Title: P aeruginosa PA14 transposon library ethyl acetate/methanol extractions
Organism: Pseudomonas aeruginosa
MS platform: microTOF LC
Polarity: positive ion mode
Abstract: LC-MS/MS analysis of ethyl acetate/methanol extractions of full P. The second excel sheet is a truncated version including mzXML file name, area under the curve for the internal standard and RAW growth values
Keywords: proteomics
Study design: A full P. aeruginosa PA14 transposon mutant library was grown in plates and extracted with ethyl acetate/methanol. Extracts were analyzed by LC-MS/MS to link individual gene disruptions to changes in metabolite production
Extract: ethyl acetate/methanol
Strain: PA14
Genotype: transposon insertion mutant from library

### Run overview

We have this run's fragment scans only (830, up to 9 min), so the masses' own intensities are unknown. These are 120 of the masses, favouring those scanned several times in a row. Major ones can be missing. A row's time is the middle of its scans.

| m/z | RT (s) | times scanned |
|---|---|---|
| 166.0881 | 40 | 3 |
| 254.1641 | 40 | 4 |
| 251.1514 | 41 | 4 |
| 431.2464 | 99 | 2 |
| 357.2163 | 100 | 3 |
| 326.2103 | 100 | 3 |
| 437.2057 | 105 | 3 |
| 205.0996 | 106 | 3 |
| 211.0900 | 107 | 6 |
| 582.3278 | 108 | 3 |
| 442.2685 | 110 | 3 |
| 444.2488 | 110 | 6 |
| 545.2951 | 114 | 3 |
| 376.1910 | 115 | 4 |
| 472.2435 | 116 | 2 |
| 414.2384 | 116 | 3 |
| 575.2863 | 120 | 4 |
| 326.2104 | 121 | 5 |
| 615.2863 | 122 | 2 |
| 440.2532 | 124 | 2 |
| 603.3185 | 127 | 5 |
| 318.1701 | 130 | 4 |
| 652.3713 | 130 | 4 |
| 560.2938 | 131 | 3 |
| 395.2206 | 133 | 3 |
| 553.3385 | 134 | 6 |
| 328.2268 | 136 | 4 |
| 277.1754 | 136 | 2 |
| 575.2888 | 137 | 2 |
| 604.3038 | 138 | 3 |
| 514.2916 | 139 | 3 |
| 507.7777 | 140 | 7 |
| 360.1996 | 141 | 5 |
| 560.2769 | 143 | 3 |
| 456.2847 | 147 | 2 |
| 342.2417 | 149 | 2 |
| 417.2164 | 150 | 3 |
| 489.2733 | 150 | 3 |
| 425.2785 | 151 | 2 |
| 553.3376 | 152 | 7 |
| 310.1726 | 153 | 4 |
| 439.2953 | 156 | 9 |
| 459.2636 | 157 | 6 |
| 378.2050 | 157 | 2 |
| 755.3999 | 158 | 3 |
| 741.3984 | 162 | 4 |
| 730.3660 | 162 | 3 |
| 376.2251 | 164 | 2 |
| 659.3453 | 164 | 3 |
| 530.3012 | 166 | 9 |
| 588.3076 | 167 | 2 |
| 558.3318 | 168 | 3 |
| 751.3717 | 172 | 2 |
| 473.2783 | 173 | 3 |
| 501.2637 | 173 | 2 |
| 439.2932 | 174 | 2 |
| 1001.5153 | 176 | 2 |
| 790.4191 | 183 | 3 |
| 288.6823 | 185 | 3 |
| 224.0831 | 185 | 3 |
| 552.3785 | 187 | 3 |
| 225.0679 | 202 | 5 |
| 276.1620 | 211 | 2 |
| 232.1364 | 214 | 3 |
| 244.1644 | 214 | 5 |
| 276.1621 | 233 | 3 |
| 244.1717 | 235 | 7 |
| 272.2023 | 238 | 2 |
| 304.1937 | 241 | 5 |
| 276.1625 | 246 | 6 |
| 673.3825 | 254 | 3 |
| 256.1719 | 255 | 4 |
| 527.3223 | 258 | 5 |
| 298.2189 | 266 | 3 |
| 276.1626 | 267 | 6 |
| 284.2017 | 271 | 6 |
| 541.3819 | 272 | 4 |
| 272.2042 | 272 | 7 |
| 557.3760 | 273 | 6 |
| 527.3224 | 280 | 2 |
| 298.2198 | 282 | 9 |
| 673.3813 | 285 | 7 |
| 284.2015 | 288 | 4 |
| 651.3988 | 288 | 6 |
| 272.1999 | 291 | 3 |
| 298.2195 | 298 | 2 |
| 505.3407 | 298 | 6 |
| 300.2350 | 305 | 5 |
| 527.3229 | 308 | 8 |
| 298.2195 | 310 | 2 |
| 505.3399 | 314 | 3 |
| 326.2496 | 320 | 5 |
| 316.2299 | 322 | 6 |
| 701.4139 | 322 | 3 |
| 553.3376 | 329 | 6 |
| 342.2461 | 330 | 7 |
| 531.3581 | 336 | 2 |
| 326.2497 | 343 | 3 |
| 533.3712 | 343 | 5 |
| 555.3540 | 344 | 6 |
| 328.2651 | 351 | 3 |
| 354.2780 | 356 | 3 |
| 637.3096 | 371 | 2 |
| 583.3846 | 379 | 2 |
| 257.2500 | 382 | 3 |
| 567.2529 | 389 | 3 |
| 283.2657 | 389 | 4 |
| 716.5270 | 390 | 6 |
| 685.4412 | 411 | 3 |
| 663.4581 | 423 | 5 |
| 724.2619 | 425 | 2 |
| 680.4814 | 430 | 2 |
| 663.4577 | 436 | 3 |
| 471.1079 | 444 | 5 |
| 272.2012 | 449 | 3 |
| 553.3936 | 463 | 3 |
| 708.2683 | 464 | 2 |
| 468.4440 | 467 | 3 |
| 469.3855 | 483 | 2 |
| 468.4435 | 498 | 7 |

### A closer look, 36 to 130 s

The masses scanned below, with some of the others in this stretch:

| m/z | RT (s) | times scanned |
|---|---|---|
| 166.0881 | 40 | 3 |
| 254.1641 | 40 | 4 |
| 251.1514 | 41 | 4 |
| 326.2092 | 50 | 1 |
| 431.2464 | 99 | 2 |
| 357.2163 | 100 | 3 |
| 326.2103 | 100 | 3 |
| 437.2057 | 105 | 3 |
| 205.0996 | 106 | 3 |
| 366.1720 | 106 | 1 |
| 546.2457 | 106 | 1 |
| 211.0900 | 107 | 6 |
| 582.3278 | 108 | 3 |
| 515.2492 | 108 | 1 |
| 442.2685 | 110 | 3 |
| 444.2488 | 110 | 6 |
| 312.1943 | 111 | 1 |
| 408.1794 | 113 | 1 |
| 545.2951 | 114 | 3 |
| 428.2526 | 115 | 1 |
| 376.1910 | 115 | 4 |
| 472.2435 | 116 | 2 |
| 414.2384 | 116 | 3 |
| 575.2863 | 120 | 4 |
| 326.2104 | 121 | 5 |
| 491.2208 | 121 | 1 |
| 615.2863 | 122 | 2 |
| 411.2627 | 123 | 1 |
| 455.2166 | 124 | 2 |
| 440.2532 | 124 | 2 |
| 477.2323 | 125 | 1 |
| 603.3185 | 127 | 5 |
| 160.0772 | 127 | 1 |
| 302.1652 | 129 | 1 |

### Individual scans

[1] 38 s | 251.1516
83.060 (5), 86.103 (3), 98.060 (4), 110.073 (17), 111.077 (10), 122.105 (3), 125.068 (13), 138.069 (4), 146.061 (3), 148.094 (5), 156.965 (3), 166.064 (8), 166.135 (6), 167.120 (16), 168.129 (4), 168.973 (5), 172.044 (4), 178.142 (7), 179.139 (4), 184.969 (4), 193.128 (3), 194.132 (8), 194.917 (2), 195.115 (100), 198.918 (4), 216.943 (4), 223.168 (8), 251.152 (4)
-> Ion formula probably C12H19N4O2+. A better scan would help confirm this. Some main peaks are unassigned, so the spectrum may be mixed.

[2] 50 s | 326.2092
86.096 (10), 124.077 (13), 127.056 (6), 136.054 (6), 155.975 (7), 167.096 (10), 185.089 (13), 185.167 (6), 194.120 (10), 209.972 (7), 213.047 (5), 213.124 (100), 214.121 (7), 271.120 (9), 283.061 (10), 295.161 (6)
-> Tentatively Ile-Pro-Pro, CCC(C)C(N)C(=O)N1CCCC1C(=O)N1CCCC1C(=O)O or a related isomer (C16H27N3O4, [M+H]+). Estimated probability 0.51. Likely class: Polypeptides. A better scan would help confirm this.
Annotated peaks:
  214.121 C14H16NO+
  213.124 C10H17N2O3+
  127.056 C10H7+
  124.077 C7H10NO+
  86.096 C5H12N+
Structure candidates for C16H27N3O4 [M+H]+, most likely first:
  Ile-Pro-Pro, CCC(C)C(N)C(=O)N1CCCC1C(=O)N1CCCC1C(=O)O 28%
  Leu-Pro-Pro, CC(C)CC(N)C(=O)N1CCCC1C(=O)N1CCCC1C(=O)O 24%
  something else 48%

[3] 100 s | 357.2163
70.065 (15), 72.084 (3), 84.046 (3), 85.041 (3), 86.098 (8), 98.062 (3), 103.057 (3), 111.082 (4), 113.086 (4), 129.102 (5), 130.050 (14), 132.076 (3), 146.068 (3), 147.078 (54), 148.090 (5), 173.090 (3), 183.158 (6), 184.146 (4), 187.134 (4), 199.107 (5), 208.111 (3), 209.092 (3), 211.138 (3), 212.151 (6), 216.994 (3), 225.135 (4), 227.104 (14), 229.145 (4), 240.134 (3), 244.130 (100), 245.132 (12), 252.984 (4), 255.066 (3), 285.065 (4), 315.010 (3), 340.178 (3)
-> Tentatively Ile-Pro-Gln, CCC(C)C(N)C(=O)N1CCCC1C(=O)NC(CCC(N)=O)C(=O)O or a related isomer (C16H28N4O5, [M+H]+). Estimated probability 0.52.
Annotated peaks:
  244.130 C10H18N3O4+
  225.135 C10H17N4O2+
  199.107 C9H15N2O3+
  147.078 C5H11N2O3+
  130.050 C5H8NO3+
  129.102 C6H13N2O+
  86.098 C5H12N+
  70.065 C4H8N+
Structure candidates for C16H28N4O5 [M+H]+, most likely first:
  Ile-Pro-Gln, CCC(C)C(N)C(=O)N1CCCC1C(=O)NC(CCC(N)=O)C(=O)O 38%
  Leu-Pro-Gln, CC(C)CC(N)C(=O)N1CCCC1C(=O)NC(CCC(N)=O)C(=O)O 20%
  something else 42%

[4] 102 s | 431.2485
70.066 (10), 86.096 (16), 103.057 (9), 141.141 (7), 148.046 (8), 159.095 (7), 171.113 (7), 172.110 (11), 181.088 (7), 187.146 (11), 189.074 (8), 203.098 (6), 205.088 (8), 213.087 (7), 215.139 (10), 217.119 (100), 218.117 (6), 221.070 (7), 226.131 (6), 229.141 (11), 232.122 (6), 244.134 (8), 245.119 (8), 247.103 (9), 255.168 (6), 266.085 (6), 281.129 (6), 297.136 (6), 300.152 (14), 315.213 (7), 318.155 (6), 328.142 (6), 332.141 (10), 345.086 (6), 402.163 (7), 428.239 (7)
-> Ion C19H35N4O7+, likely [M+H]+ of C19H34N4O7; structure open. A better scan would help confirm this. Estimated probability 0.86.
Annotated peaks:
  328.142 C15H22NO7+
  318.155 C14H24NO7+
  315.213 C17H31O5+
  300.152 C13H22N3O5+
  247.103 C8H15N4O5+
  221.070 C14H9N2O+
  218.117 C13H16NO2+
  217.119 C9H17N2O4+
  215.139 C10H19N2O3+
  213.087 C9H13N2O4+
  205.088 C12H13O3+
  171.113 C8H15N2O2+
  86.096 C5H12N+
  70.066 C4H8N+

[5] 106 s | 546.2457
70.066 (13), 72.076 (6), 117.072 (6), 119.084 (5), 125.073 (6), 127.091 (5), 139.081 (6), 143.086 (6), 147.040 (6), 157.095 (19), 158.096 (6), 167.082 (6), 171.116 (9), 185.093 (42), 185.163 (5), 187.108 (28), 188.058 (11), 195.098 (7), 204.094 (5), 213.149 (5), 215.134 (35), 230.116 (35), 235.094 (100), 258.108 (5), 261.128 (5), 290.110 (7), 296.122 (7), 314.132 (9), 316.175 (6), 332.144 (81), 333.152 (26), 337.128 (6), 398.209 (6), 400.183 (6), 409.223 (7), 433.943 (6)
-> Ion C22H36N5O11+, likely [M+H]+ of C22H35N5O11; structure open. Estimated probability 0.91. Likely class: Polypeptides. A better scan would help confirm this.
Annotated peaks:
  400.183 C16H26N5O7+
  398.209 C15H32N3O9+
  261.128 C19H17O+
  258.108 C10H16N3O5+
  213.149 C12H21O3+
  195.098 C6H15N2O5+
  187.108 C8H15N2O3+
  185.093 C8H13N2O3+
  171.116 C13H15+
  167.082 C8H11N2O2+
  147.040 C4H7N2O4+
  143.086 C11H11+
  119.084 C9H11+
  70.066 C4H8N+
Structure candidates for C22H35N5O11 [M+H]+, most likely first:
  CC(C)C(NC(=O)C(N)CC(=O)O)C(=O)N1CCCC1C(=O)NC(CO)C(=O)NC(CCC(=O)O)C(=O)O (in silico) 19%
  something else 81%

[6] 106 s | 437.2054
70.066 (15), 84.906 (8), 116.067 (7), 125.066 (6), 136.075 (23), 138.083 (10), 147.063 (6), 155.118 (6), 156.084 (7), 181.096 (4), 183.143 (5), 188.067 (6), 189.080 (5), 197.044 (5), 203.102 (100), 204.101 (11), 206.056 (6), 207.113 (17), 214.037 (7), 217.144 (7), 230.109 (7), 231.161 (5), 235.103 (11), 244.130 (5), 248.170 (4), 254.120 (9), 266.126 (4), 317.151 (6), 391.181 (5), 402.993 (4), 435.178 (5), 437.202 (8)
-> Ion C20H29N4O7+, likely [M+H]+ of C20H28N4O7; structure open. A better scan would help confirm this. Estimated probability 0.89.
Annotated peaks:
  437.202 precursor
  317.151 C17H21N2O4+
  254.120 C16H16NO2+
  235.103 C7H15N4O5+
  207.113 C11H15N2O2+
  206.056 C9H8N3O3+
  204.101 C12H14NO2+
  203.102 C8H15N2O4+
  188.067 C6H10N3O4+
  181.096 C9H13N2O2+
  155.118 C8H15N2O+
  136.075 C8H10NO+
  70.066 C4H8N+
Structure candidates for C20H28N4O7 [M+H]+, most likely first:
  CC(NC(=O)C(N)Cc1ccc(O)cc1)C(=O)N1CCCC1C(=O)NC(CO)C(=O)O (in silico) 8%
  CC(N)C(=O)NC(Cc1ccc(O)cc1)C(=O)N1CCCC1C(=O)NC(CO)C(=O)O (in silico) 5%
  something else 87%

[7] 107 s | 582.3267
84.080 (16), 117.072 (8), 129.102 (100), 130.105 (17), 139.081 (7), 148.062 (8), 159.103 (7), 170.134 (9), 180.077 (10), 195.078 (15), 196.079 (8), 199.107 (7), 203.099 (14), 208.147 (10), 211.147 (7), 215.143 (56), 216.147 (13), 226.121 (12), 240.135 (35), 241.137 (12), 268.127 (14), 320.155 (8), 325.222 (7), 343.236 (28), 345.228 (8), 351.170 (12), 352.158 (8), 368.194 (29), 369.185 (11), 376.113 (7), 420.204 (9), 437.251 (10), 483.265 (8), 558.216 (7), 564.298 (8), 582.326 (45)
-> Ion C26H44N7O8+, likely [M+H]+ of C26H43N7O8; structure open. Estimated probability 0.92. Likely class: Polypeptides. A better scan would help confirm this.
Annotated peaks:
  582.326 precursor
  368.194 C16H26N5O5+
  351.170 C16H23N4O5+
  240.135 C11H18N3O3+
  215.143 C15H19O+
  211.147 C16H19+
  199.107 C9H15N2O3+
  195.078 C9H11N2O3+
  180.077 C8H10N3O2+
  159.103 C8H15O3+
  129.102 C6H13N2O+
  84.080 C5H10N+
Structure candidates for C26H43N7O8 [M+H]+, most likely first:
  CC(C)C(NC(=O)C1CCCN1C(=O)C(CCCCN)NC(=O)C(CCC(N)=O)NC(=O)C1CCC(=O)N1)C(=O)O (in silico) 15%
  something else 85%

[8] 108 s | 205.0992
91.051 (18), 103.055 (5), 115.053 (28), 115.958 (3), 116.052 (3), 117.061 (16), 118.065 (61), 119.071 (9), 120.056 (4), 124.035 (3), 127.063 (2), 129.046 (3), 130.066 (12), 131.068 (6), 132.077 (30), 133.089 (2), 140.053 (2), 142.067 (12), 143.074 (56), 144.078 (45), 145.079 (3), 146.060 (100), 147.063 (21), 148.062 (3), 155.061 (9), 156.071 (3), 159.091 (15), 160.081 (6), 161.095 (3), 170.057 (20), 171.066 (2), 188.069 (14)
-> Likely Tryptophan, NC(Cc1c[nH]c2ccccc12)C(=O)O (C11H12N2O2, [M+H]+). Estimated probability 0.72. Likely class: Indoles and derivatives.
Annotated peaks:
  188.069 C11H10NO2+ (loss of NH3)
  159.091 C10H11N2+ tryptophan immonium
  155.061 C10H7N2+
  146.060 C9H8NO+ (loss of C2H5NO)
  142.067 C10H8N+ (loss of CH5NO2)
  130.066 C9H8N+ indolylmethyl (quinolinium)
  118.065 C8H8N+ (loss of C3H5NO2)
  115.053 C9H7+ (loss of C2H6N2O2)
  103.055 C8H7+
  91.051 C2H7N2O2+
Structure candidates for C11H12N2O2 [M+H]+, most likely first:
  Tryptophan, NC(Cc1c[nH]c2ccccc12)C(=O)O 72%
  something else 28%

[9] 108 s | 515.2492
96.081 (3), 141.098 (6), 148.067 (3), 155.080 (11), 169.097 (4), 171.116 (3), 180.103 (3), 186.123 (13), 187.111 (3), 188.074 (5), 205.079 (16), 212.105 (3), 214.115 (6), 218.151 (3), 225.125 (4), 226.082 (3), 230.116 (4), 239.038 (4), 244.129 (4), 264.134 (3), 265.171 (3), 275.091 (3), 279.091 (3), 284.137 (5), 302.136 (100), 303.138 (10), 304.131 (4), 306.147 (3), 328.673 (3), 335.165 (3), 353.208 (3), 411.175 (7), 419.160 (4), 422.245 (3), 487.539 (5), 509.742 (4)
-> Ion C21H35N6O9+, likely [M+H]+ of C21H34N6O9; structure open. Estimated probability 0.86. Likely class: Carboxylic acids and derivatives. A better scan would help confirm this.
Annotated peaks:
  419.160 C19H23N4O7+
  186.123 C8H16N3O2+
  169.097 C8H13N2O2+
Structure candidates for C21H34N6O9 [M+H]+, most likely first:
  CC(C)C(NC(=O)C(N)CC(N)=O)C(=O)N1CCCC1C(=O)NCC(=O)NC(CCC(=O)O)C(=O)O (in silico) 17%
  something else 83%

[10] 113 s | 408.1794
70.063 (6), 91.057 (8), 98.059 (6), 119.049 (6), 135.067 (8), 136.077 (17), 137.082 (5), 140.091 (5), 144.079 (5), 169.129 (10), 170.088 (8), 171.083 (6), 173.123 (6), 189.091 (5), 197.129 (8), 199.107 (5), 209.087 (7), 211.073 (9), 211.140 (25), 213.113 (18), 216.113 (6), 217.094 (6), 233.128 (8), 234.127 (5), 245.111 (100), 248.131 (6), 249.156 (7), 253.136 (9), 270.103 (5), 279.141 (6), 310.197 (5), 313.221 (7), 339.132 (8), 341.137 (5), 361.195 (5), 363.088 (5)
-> Ion formula probably C19H26N3O7+. Estimated probability 0.56.
Annotated peaks:
  341.137 C15H21N2O7+ (loss of C4H5N)
  253.136 C16H17N2O+
  245.111 C10H17N2O5+
  234.127 C17H16N+
  233.128 C13H17N2O2+
  216.113 C12H14N3O+
  213.113 C11H17O4+
  199.107 C9H15N2O3+
  197.129 C10H17N2O2+
  189.091 C12H13O2+
  144.079 C10H10N+
  136.077 C8H10NO+
  135.067 C5H11O4+
  119.049 C8H7O+
  98.059 C5H8NO+
  70.063 C4H8N+
Structure candidates for C19H25N3O7 [M+H]+, most likely first:
  Tyr-Pro-Glu, NC(Cc1ccc(O)cc1)C(=O)N1CCCC1C(=O)NC(CCC(=O)O)C(=O)O 21%
  Tyr-Glu-Pro, NC(Cc1ccc(O)cc1)C(=O)NC(CCC(=O)O)C(=O)N1CCCC1C(=O)O 4%
  COC(=O)CC(NC(=O)C1CCCN1C(=O)C(N)Cc1ccc(O)cc1)C(=O)O (in silico) 4%
  something else 71%

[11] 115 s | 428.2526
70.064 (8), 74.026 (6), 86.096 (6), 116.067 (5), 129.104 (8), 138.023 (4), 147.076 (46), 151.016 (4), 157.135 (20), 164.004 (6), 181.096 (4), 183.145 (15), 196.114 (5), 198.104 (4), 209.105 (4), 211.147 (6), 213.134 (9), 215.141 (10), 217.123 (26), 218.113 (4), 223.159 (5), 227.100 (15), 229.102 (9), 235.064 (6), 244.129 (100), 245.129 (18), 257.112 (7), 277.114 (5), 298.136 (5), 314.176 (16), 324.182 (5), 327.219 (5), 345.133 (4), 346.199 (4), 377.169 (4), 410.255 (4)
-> Ion C19H34N5O6+, likely [M+H]+ of C19H33N5O6; structure open. Estimated probability 0.90. Likely class: Polypeptides. A better scan would help confirm this.
Annotated peaks:
  346.199 C15H28N3O6+ (loss of C4H6N2)
  277.114 C9H17N4O6+
  257.112 C11H17N2O5+
  244.129 C10H18N3O4+
  235.064 C13H7N4O+
  227.100 C5H15N4O6+
  218.113 C8H16N3O4+
  217.123 C14H17O2+
  213.134 C9H17N4O2+
  211.147 C16H19+
  196.114 C14H14N+
  181.096 C9H13N2O2+
  157.135 C8H17N2O+
  147.076 C5H11N2O3+
  86.096 C5H12N+
  70.064 C4H8N+
Structure candidates for C19H33N5O6 [M+H]+, most likely first:
  CCC(C)C(NC(=O)C(C)N)C(=O)N1CCCC1C(=O)NC(CCC(N)=O)C(=O)O (in silico) 11%
  CC(C)CC(NC(=O)C(C)N)C(=O)N1CCCC1C(=O)NC(CCC(N)=O)C(=O)O (in silico) 7%
  something else 82%

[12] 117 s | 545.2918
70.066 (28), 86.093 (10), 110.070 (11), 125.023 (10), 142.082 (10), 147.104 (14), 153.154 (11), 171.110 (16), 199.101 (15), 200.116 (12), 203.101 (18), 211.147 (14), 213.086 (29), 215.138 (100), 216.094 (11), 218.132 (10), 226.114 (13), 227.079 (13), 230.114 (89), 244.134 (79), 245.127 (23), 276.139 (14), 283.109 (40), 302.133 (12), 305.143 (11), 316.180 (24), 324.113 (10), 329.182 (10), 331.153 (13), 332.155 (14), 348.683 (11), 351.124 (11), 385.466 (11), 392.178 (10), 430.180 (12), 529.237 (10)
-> Ion formula probably C23H41N6O9+. A better scan would help confirm this. Estimated probability 0.63.
Annotated peaks:
  430.180 C18H28N3O9+
  392.178 C14H26N5O8+
  351.124 C10H19N6O8+
  332.155 C12H22N5O6+
  324.113 C9H18N5O8+
  316.180 C9H26N5O7+
  276.139 C19H18NO+
  244.134 C15H18NO2+
  230.114 C9H16N3O4+
  226.114 C5H16N5O5+
  215.138 C10H19N2O3+
  211.147 C16H19+
  199.101 C4H15N4O5+
  125.023 C6H5O3+
  110.070 C5H8N3+
  70.066 C4H8N+
Structure candidates for C23H40N6O9 [M+H]+, most likely first:
  CC(C)C(NC(=O)C1CCCN1C(=O)C(NC(=O)C(CCC(N)=O)NC(=O)C(N)C(C)O)C(C)O)C(=O)O (in silico) 10%
  something else 90%

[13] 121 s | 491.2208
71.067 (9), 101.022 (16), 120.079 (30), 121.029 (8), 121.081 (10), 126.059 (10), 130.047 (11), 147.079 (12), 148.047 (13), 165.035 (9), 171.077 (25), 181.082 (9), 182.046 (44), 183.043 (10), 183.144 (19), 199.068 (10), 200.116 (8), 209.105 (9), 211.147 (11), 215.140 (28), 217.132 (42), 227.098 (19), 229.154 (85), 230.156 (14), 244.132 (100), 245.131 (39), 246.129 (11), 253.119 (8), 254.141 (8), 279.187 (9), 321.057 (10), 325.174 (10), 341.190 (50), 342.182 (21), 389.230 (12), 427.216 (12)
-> Ion C20H35N4O8S+, likely [M+H]+ of C20H34N4O8S; structure open. Estimated probability 0.90. Likely class: Polypeptides. A better scan would help confirm this.
Annotated peaks:
  389.230 C18H33N2O7+
  229.154 C11H21N2O3+
  215.140 C10H19N2O3+
  211.147 C16H19+
  181.082 C5H13N2O5+
  171.077 C7H11N2O3+
  147.079 C10H11O+
  121.029 C7H5O2+
  101.022 C4H5O3+

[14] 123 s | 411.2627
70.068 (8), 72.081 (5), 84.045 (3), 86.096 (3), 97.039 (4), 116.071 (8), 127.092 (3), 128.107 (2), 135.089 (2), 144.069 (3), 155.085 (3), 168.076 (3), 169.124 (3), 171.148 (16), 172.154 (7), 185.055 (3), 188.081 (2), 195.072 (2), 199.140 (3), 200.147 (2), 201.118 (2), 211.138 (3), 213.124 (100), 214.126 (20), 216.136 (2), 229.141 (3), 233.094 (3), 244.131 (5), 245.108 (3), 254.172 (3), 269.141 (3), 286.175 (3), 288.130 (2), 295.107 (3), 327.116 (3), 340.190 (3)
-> [M+H]+ of C20H34N4O5; probably CC(C)C(N)C(=O)NC(C(=O)N1CCCC1C(=O)N1CCCC1C(=O)O)C(C)C or a near isomer. Estimated probability 0.72. Likely class: Polypeptides.
Annotated peaks:
  244.131 C10H18N3O4+
  213.124 C10H17N2O3+
  171.148 C9H19N2O+
  116.071 C5H10NO2+
  72.081 C4H10N+

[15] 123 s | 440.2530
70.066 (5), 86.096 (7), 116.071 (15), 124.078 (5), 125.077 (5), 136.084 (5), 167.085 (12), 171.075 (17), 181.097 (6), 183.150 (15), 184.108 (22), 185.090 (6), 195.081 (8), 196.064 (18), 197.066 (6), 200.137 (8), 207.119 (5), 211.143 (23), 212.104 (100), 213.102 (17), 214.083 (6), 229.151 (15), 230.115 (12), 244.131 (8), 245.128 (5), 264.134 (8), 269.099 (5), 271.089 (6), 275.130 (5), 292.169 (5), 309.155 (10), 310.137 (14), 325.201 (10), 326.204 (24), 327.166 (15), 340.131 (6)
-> Ion C20H34N5O6+, likely [M+H]+ of C20H33N5O6; structure open. A better scan would help confirm this. Estimated probability 0.93.
Annotated peaks:
  310.137 C14H20N3O5+
  309.155 C14H21N4O4+
  271.089 C11H15N2O6+
  269.099 C13H17O6+
  264.134 C13H18N3O3+
  245.128 C14H17N2O2+
  214.083 C8H12N3O4+
  213.102 C13H13N2O+
  212.104 C9H14N3O3+
  211.143 C11H19N2O2+
  200.137 C9H18N3O2+
  195.081 C14H11O+
  184.108 C8H14N3O2+
  183.150 C10H19N2O+
  181.097 C9H13N2O2+
  167.085 C13H11+
  124.078 C7H10NO+
  116.071 C5H10NO2+
  86.096 C5H12N+
  70.066 C4H8N+
Structure candidates for C20H33N5O6 [M+H]+, most likely first:
  CCC(C)C(N)C(=O)N1CCCC1C(=O)NC(CC(N)=O)C(=O)N1CCCC1C(=O)O (in silico) 6%
  CC(C)CC(N)C(=O)N1CCCC1C(=O)NC(CC(N)=O)C(=O)N1CCCC1C(=O)O (in silico) 5%
  something else 89%

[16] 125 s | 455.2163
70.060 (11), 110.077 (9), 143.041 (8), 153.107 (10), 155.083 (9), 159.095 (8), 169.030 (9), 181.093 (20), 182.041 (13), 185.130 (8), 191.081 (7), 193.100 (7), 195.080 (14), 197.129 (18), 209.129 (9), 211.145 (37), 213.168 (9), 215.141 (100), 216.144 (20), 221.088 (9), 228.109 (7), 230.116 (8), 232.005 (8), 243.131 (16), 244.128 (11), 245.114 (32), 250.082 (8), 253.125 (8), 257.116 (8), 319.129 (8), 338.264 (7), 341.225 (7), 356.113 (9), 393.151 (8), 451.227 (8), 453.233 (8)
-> Ion C20H31N4O8+, likely [M+H]+ of C20H30N4O8; structure open. A better scan would help confirm this. Estimated probability 0.84.
Annotated peaks:
  319.129 C16H19N2O5+
  257.116 C16H17O3+
  253.125 C10H21O7+
  250.082 C11H12N3O4+
  245.114 C10H17N2O5+
  244.128 C10H18N3O4+
  228.109 C7H18NO7+
  221.088 C6H13N4O5+
  211.145 C11H19N2O2+
  209.129 C11H17N2O2+
  197.129 C10H17N2O2+
  195.080 C14H11O+
  193.100 C15H13+
  191.081 C10H11N2O2+
  185.130 C9H17N2O2+
  182.041 C3H8N3O6+
  181.093 C4H13N4O4+
  155.083 C7H11N2O2+
Structure candidates for C20H30N4O8 [M+H]+, most likely first:
  CC(C)C(NC(=O)C1CCCN1C(=O)C(CCC(=O)O)NC(=O)C1CCC(=O)N1)C(=O)O (in silico) 13%
  something else 87%

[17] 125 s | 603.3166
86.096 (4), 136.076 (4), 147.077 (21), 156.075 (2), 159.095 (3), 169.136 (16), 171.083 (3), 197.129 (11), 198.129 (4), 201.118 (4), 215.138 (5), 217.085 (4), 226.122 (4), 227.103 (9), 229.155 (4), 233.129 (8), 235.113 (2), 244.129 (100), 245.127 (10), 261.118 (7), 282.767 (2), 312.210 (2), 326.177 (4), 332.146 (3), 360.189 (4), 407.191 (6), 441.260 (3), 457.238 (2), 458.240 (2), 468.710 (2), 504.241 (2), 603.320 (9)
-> [M+H]+ of C29H42N6O8; probably CC(C)C(N)C(=O)N1CCCC1C(=O)NC(Cc1ccc(O)cc1)C(=O)N1CCCC1C(=O)NC(CCC(N)=O)C(=O)O or a near isomer. Estimated probability 0.75. Likely class: Polypeptides.
Annotated peaks:
  603.320 precursor
  261.118 C9H17N4O5+
  244.129 C10H18N3O4+
  233.129 C13H17N2O2+
  229.155 C11H21N2O3+
  226.122 C15H16NO+
  197.129 C10H17N2O2+
  147.077 C5H11N2O3+
  86.096 C5H12N+

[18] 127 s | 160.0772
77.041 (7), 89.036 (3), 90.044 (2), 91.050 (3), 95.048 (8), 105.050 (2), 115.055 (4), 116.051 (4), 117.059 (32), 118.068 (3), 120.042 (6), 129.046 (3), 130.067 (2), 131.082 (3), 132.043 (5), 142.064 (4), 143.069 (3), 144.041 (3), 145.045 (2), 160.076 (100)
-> Ion C10H10NO+, likely [M+H]+ of C10H9NO; structure open. A better scan would help confirm this. Estimated probability 0.75.
Annotated peaks:
  160.076 precursor
  142.064 C10H8N+ (loss of H2O)
  132.043 C8H6NO+ (loss of C2H4)
  130.067 C9H8N+ (loss of CH2O)
  116.051 C8H6N+ (loss of C2H4O)
  115.055 C9H7+ (loss of CH3NO)
  95.048 C6H7O+ (loss of C4H3N)
Structure candidates for C10H9NO [M+H]+, most likely first:
  Hydroxymethylquinoline, Cc1cc(O)c2ccccc2n1 24%
  1-methyl-2-quinolinone, Cn1c(=O)ccc2ccccc21 6%
  something else 70%

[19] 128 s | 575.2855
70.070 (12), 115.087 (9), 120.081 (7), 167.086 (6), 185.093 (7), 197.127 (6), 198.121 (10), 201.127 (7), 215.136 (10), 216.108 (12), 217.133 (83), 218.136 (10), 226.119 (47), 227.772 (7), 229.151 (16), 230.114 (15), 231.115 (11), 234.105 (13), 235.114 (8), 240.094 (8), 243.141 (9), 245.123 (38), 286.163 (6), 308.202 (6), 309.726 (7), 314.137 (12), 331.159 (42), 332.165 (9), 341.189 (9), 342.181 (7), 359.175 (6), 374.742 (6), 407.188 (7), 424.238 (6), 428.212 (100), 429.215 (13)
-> Tentatively NC(=O)CCC(NC(=O)C1CCCN1C(=O)C1CCCN1C(=O)C(N)Cc1ccccc1)C(=O)NC(CO)C(=O)O or a related isomer (C27H38N6O8, [M+H]+). A better scan would help confirm this. Estimated probability 0.59.
Annotated peaks:
  359.175 C18H23N4O4+
  308.202 C21H26NO+
  245.123 C9H17N4O4+
  240.094 C5H14N5O6+
  234.105 C15H12N3+
  230.114 C9H16N3O4+
  226.119 C10H16N3O3+
  217.133 C13H17N2O+
  216.108 C7H14N5O3+
  201.127 C14H17O+
  185.093 C8H13N2O3+
  167.086 C13H11+
  120.081 C8H10N+
  115.087 C5H11N2O+

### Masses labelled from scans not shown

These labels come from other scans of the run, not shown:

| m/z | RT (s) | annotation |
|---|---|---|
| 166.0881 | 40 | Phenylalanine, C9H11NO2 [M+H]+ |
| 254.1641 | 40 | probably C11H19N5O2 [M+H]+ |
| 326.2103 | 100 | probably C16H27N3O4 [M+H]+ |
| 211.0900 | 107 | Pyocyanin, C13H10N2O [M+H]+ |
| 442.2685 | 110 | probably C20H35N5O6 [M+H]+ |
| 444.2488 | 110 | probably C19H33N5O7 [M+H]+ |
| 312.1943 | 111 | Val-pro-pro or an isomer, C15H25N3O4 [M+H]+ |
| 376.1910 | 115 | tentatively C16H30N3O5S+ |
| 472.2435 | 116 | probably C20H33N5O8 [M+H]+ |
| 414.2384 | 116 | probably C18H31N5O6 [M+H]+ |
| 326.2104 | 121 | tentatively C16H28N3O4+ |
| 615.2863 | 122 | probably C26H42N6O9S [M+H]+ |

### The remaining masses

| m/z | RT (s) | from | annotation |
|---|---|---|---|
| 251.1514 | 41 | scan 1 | tentatively C12H19N4O2+ (the spectrum may be mixed) |
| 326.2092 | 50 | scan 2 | tentatively Ile-Pro-Pro or an isomer, C16H27N3O4 [M+H]+ |
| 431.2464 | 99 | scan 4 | probably C19H34N4O7 [M+H]+ |
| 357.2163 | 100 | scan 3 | tentatively Ile-Pro-Gln or an isomer, C16H28N4O5 [M+H]+ |
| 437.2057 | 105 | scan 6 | probably C20H28N4O7 [M+H]+ |
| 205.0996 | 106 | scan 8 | likely Tryptophan, C11H12N2O2 [M+H]+ |
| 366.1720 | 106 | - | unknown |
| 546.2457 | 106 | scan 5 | probably C22H35N5O11 [M+H]+ |
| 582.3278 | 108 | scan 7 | probably C26H43N7O8 [M+H]+ |
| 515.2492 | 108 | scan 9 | probably C21H34N6O9 [M+H]+ |
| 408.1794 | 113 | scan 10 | tentatively C19H26N3O7+ |
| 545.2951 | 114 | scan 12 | tentatively C23H41N6O9+ |
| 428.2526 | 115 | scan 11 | probably C19H33N5O6 [M+H]+ |
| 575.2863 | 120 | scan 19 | tentatively NC(=O)CCC(NC(=O)C1CCCN1C(=O)C1CCCN1C(=O)C(N)Cc1ccccc1)C(=O)NC(CO)C(=O)O or an isomer, C27H38N6O8 [M+H]+ |
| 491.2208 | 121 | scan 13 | probably C20H34N4O8S [M+H]+ |
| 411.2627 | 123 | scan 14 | likely CC(C)C(N)C(=O)NC(C(=O)N1CCCC1C(=O)N1CCCC1C(=O)O)C(C)C or an isomer, C20H34N4O5 [M+H]+ |
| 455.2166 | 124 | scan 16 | probably C20H30N4O8 [M+H]+ |
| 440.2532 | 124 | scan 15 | probably C20H33N5O6 [M+H]+ |
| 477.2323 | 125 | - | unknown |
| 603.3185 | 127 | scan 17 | likely CC(C)C(N)C(=O)N1CCCC1C(=O)NC(Cc1ccc(O)cc1)C(=O)N1CCCC1C(=O)NC(CCC(N)=O)C(=O)O or an isomer, C29H42N6O8 [M+H]+ |
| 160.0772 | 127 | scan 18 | probably C10H9NO [M+H]+ |
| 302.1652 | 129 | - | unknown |